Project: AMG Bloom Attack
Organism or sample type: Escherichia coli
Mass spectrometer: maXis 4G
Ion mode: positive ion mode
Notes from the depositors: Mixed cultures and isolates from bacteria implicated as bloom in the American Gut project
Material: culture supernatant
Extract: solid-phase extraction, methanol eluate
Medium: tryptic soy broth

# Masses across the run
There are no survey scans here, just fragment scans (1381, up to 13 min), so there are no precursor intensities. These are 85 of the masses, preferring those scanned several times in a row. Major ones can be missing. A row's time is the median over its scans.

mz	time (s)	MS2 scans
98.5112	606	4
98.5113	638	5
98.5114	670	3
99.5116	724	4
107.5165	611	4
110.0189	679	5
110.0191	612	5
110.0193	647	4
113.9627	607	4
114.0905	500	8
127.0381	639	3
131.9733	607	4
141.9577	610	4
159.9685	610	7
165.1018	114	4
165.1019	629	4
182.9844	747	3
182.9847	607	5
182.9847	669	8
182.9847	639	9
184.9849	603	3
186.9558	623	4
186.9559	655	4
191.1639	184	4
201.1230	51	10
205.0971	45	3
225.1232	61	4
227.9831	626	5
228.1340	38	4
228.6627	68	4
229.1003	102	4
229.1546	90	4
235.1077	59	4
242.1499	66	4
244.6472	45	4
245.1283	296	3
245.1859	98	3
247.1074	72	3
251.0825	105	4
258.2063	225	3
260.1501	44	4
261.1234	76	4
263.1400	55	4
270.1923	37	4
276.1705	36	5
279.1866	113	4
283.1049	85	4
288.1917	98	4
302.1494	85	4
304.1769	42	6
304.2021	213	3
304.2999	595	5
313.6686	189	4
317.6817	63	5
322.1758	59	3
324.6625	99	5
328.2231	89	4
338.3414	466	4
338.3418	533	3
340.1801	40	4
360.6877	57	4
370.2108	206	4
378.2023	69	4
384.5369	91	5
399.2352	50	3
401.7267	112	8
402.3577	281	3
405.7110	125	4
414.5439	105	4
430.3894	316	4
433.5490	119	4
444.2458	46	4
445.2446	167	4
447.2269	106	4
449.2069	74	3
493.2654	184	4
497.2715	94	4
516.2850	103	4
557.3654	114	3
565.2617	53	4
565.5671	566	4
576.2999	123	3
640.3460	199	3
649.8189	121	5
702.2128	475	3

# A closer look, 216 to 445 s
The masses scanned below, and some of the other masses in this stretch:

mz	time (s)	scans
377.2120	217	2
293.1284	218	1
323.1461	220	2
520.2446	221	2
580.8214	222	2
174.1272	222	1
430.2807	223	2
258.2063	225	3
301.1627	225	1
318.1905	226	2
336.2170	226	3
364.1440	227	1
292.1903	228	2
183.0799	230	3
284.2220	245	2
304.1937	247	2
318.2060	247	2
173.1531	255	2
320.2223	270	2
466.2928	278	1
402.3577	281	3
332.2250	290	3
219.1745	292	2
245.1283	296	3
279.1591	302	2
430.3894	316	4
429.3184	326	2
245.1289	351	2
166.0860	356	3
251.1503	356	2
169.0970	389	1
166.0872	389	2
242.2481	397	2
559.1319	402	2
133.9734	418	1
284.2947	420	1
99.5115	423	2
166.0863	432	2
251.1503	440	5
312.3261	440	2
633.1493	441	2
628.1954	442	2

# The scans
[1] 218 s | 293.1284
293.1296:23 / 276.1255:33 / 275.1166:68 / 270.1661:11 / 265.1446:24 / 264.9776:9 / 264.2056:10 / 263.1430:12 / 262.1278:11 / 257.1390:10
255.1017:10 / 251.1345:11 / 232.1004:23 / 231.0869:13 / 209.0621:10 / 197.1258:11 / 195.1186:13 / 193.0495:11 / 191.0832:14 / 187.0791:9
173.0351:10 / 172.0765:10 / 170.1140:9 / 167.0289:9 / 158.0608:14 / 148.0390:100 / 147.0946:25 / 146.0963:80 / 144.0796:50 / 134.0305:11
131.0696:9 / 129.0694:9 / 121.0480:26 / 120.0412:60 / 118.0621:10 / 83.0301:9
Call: Likely formula C18H16N2O2 ([M+H]+, ion C18H17N2O2+). (p = 0.91).
Structure candidates for C18H16N2O2 [M+H]+, most likely first:
  Blebbistatin, Cc1ccc2c(c1)C(=O)C1(O)CCN(c3ccccc3)C1=N2 (20%)
  3-[(1,2-dimethylindol-3-yl)methylideneamino]benzoic acid, Cc1c(C=Nc2cccc(C(=O)O)c2)c2ccccc2n1C (4%)
  other (76%)
Peaks:
  129.0694 = C10H9+ loss of C8H8N2O2
  144.0796 = C10H10N+ loss of C8H7NO2
  146.0963 = C10H12N+ loss of C8H5NO2
  148.0390 = C8H6NO2+ loss of C10H11N
  173.0351 = C9H5N2O2+ loss of C9H12
  191.0832 = C15H11+ loss of C3H6N2O2
  275.1166 = C18H15N2O+ loss of H2O
  293.1296 = C18H17N2O2+ (precursor)

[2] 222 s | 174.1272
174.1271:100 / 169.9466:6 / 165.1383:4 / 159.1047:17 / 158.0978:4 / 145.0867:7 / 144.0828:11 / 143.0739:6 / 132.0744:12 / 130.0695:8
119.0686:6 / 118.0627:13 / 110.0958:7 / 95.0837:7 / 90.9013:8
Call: Likely formula C12H15N ([M+H]+, ion C12H16N+).

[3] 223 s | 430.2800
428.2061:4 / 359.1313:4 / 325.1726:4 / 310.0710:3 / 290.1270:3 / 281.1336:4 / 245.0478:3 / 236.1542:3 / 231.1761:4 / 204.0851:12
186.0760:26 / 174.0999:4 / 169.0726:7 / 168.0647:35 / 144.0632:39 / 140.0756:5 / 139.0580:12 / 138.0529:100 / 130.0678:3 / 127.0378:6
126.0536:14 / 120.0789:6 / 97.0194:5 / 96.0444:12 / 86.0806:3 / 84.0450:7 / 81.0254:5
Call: The ion is C22H40NO7+. (p = 0.99). Likely class: Organooxygen compounds.
Structure candidates for C22H41NO8 [M+H-H2O]+, most likely first:
  CCCCCCCCCCCC(O)CC(=O)OC1C(O)C(CO)OC(O)C1NC(C)=O (9%)
  other (91%)
Peaks:
  84.0450 = C4H6NO+
  96.0444 = C5H6NO+
  120.0789 = C8H10N+
  126.0536 = C6H8NO2+
  127.0378 = C6H7O3+
  138.0529 = C7H8NO2+
  144.0632 = C6H10NO3+
  168.0647 = C8H10NO3+
  186.0760 = C8H12NO4+
  204.0851 = C8H14NO5+

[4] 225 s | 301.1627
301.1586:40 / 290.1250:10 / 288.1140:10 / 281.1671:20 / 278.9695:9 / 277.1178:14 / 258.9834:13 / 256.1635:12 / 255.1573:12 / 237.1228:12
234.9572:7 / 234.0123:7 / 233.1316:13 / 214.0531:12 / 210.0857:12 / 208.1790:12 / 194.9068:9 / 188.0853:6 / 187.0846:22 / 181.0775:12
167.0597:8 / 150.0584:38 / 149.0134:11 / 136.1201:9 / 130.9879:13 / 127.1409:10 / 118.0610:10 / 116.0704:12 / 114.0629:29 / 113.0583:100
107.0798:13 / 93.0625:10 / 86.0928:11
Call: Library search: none. No confident formula. Losses from the precursor: CH2O2 to 255.1573. Small ions: 116.0704 C5H10NO2+, 107.0798 C3H11N2O2+.

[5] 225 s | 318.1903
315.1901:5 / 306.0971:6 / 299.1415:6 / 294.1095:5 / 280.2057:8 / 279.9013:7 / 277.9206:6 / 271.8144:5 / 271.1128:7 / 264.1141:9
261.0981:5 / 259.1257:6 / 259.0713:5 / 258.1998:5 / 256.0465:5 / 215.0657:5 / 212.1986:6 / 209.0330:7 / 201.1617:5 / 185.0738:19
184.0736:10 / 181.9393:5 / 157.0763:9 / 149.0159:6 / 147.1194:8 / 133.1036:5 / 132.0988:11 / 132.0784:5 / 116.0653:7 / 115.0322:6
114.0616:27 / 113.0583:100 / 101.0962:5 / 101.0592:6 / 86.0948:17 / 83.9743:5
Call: Tentative composition C15H28NO6+. This scan alone may not settle the call. (p = 0.79).
Peaks:
  86.0948 = C5H12N+
  101.0592 = C5H9O2+
  101.0962 = C6H13O+
  113.0583 = C6H9O2+
  132.0784 = C9H10N+
  212.1986 = C13H26NO+ loss of C2H2O5

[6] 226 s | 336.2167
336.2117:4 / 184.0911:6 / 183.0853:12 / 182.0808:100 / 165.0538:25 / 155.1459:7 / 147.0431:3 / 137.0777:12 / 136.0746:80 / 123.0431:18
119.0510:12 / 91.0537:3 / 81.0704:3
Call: Level 3: C19H29NO4 | [M+H]+ | C10:0 N-Acyl Tyrosine or isomer | c1cc(O)ccc1CC(NC(=O)CCCCCCCCC)C(=O)O. Compound class: Carboxylic acids and derivatives.
Peaks:
  81.0704 = C6H9+
  91.0537 = C7H7+
  123.0431 = C7H7O2+
  136.0746 = C8H10NO+
  147.0431 = C9H7O2+ loss of C10H23NO2
  165.0538 = C9H9O3+ loss of C10H21NO
  182.0808 = C9H12NO3+ loss of C10H18O
  336.2117 = C19H30NO4+ (precursor)

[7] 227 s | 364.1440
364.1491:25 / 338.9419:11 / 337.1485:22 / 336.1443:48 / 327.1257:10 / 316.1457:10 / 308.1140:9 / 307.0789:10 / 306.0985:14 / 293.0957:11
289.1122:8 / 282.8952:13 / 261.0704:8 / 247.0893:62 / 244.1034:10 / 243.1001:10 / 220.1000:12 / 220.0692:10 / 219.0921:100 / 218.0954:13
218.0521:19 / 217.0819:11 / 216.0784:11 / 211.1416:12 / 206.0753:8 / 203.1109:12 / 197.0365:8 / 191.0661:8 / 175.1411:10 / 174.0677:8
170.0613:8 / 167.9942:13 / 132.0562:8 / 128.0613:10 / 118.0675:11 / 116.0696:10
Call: Tentative composition C24H18N3O+.

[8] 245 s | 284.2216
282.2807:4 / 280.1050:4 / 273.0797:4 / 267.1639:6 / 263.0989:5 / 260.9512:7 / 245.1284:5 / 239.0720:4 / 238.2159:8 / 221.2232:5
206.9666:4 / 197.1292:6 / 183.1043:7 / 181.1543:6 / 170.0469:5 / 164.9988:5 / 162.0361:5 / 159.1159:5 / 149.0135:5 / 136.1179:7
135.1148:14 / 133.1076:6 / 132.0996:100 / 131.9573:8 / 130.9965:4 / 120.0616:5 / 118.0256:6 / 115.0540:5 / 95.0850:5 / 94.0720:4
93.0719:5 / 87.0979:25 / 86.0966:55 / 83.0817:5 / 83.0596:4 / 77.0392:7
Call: Likely formula C16H29NO3 ([M+H]+, ion C16H30NO3+). (p = 0.95). Likely class: Carboxylic acids and derivatives.
Peaks:
  77.0392 = C6H5+
  86.0966 = C5H12N+ loss of C11H18O3
  95.0850 = C7H11+ loss of C9H19NO3
  115.0540 = C9H7+
  132.0996 = C6H14NO2+ loss of C10H16O
  135.1148 = C10H15+ loss of C6H15NO3
  238.2159 = C15H28NO+ loss of CH2O2

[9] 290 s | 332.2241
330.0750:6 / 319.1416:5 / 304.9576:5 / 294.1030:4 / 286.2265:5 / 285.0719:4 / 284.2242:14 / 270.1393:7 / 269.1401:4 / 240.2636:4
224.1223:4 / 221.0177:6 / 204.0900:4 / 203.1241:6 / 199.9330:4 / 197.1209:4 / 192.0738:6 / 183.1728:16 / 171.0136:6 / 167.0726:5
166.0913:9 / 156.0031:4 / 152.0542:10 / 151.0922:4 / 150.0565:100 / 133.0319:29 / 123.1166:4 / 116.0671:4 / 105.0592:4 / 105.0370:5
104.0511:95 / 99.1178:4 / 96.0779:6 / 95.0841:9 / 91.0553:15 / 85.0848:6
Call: [M+H]+ of C17H33NO3S; probably Met-C12:0, CCCCCCCCCCCC(=O)NC(CCSC)C(=O)O or a near isomer. (p = 0.75). Likely class: Carboxylic acids and derivatives.
Structure candidates for C17H33NO3S [M+H]+, most likely first:
  Met-C12:0, CCCCCCCCCCCC(=O)NC(CCSC)C(=O)O (43%)
  other (57%)
Peaks:
  91.0553 = C7H7+
  95.0841 = C7H11+
  99.1178 = C7H15+
  104.0511 = C4H10NS+
  105.0370 = C4H9OS+
  123.1166 = C9H15+
  133.0319 = C5H9O2S+ loss of C12H25NO
  150.0565 = C5H12NO2S+ loss of C12H22O
  167.0726 = C6H15O3S+ loss of C11H19N
  183.1728 = C12H23O+ loss of C5H11NO2S

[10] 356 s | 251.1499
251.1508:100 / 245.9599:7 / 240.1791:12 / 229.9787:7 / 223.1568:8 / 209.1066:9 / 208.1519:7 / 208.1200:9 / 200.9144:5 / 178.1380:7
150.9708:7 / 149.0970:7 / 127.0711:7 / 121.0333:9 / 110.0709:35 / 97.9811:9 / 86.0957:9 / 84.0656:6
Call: Tentative composition C12H19N4O2+. This scan alone may not settle the call.

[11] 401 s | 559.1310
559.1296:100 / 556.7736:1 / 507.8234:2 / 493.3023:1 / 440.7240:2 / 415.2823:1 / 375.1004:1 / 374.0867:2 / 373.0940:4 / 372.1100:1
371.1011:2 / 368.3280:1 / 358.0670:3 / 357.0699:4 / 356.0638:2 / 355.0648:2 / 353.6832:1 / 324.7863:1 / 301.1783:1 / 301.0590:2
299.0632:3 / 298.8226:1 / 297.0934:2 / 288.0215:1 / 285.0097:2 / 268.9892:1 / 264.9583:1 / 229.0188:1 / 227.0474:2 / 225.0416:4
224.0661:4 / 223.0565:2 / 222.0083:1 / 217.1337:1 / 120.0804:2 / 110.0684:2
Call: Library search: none. No confident formula. Small ions: 120.0804 C8H10N+. Possible markers: 120.0804 (phenylalanine immonium).

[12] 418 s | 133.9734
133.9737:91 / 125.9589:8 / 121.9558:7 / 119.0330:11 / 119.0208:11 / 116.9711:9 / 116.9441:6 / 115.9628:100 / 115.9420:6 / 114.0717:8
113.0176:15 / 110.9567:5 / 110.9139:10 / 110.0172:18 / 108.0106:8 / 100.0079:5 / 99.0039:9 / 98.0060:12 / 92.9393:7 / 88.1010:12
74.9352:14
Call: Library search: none. Candidate ion formulas, none certain: C3H4NOS2+ 0.19. Losses from the precursor: H2O to 115.9628.

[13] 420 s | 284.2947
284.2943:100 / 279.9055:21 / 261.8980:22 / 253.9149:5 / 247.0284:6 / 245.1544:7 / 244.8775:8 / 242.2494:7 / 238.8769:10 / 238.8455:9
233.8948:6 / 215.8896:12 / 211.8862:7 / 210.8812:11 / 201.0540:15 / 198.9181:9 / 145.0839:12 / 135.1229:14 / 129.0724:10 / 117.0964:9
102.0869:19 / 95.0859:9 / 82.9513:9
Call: Tentative composition C18H38NO+. Much of the strong signal is not assigned to this ion.

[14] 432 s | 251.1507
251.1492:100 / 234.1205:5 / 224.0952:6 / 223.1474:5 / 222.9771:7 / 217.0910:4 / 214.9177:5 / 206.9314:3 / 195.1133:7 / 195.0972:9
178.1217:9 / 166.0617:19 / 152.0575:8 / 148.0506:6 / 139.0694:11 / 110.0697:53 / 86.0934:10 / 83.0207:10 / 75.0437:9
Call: Tentative composition C12H19N4O2+. (p = 0.74). Likely class: Carboxylic acids and derivatives. This scan alone may not settle the call.
Structure candidates for C12H20N4O3 [M+H-H2O]+, most likely first:
  Histidinyl-Isoleucine, CCC(C)C(NC(=O)C(N)Cc1c[nH]cn1)C(=O)O (24%)
  Histidinyl-Leucine, CC(C)CC(NC(=O)C(N)Cc1c[nH]cn1)C(=O)O (4%)
  other (72%)
Peaks:
  75.0437 = C3H7O2+ loss of C9H12N4
  110.0697 = C5H8N3+ loss of C7H11NO2
  148.0506 = C7H6N3O+ loss of C5H13NO
  166.0617 = C7H8N3O2+ loss of C5H11N
  178.1217 = C11H16NO+ loss of CH3N3O
  195.1133 = C10H15N2O2+ loss of C2H4N2
  234.1205 = C12H16N3O2+ loss of NH3
  251.1492 = C12H19N4O2+ (precursor)

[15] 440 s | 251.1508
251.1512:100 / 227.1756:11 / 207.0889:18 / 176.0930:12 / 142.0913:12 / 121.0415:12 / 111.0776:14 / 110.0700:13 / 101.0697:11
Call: Tentative composition C12H19N4O2+. This scan alone may not settle the call.

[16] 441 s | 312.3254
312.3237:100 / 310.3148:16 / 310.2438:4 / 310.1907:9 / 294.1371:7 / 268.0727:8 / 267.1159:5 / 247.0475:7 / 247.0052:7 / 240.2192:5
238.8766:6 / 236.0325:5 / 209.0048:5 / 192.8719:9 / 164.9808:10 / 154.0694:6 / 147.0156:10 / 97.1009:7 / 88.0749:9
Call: Tentative composition C20H42NO+. This scan alone may not settle the call.

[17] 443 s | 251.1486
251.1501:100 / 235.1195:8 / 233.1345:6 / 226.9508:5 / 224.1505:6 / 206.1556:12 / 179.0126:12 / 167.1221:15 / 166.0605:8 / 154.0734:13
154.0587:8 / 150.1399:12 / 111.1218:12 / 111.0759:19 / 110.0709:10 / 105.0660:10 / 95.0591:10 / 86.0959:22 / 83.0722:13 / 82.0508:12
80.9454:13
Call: Tentative composition C12H19N4O2+. This scan alone may not settle the call. (p = 0.73).
Peaks:
  86.0959 = C5H12N+ loss of C7H7N3O2
  95.0591 = C5H7N2+ loss of C7H12N2O2
  105.0660 = C3H9N2O2+ loss of C9H10N2
  110.0709 = C5H8N3+ loss of C7H11NO2
  154.0587 = C6H8N3O2+ loss of C6H11N
  166.0605 = C7H8N3O2+ loss of C5H11N
  235.1195 = C11H15N4O2+ loss of CH4
  251.1501 = C12H19N4O2+ (precursor)

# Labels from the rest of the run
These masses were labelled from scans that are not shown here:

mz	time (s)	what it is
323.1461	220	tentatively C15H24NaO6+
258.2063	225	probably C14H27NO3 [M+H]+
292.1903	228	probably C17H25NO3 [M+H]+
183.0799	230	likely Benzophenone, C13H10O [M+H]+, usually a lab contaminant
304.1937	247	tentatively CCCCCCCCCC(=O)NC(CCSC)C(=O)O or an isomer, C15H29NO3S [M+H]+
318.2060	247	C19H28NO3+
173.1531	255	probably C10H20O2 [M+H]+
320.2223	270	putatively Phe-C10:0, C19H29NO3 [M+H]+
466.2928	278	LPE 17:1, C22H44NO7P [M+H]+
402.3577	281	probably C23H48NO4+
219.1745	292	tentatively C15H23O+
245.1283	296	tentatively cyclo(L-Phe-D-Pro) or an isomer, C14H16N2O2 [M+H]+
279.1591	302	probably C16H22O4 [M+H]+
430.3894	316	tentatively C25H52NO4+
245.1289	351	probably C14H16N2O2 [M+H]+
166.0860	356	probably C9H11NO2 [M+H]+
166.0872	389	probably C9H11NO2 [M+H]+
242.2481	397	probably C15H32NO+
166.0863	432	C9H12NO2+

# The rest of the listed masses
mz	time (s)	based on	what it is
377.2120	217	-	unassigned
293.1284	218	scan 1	probably C18H16N2O2 [M+H]+
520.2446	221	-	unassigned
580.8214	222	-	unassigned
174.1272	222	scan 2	probably C12H15N [M+H]+
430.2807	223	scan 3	C22H40NO7+
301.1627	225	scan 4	unassigned
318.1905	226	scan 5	tentatively C15H28NO6+
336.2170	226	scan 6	tentatively C10:0 N-Acyl Tyrosine or an isomer, C19H29NO4 [M+H]+
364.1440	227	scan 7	tentatively C24H18N3O+
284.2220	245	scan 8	probably C16H29NO3 [M+H]+
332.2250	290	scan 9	likely Met-C12:0 or an isomer, C17H33NO3S [M+H]+
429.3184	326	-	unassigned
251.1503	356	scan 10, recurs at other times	tentatively C12H19N4O2+ (perhaps background, or a peak's tail)
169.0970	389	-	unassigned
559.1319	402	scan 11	unassigned
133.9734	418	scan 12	unassigned
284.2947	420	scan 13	tentatively C18H38NO+ (the spectrum may be mixed)
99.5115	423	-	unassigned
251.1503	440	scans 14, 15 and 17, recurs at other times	tentatively C12H19N4O2+ (perhaps background, or a peak's tail)
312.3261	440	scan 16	tentatively C20H42NO+
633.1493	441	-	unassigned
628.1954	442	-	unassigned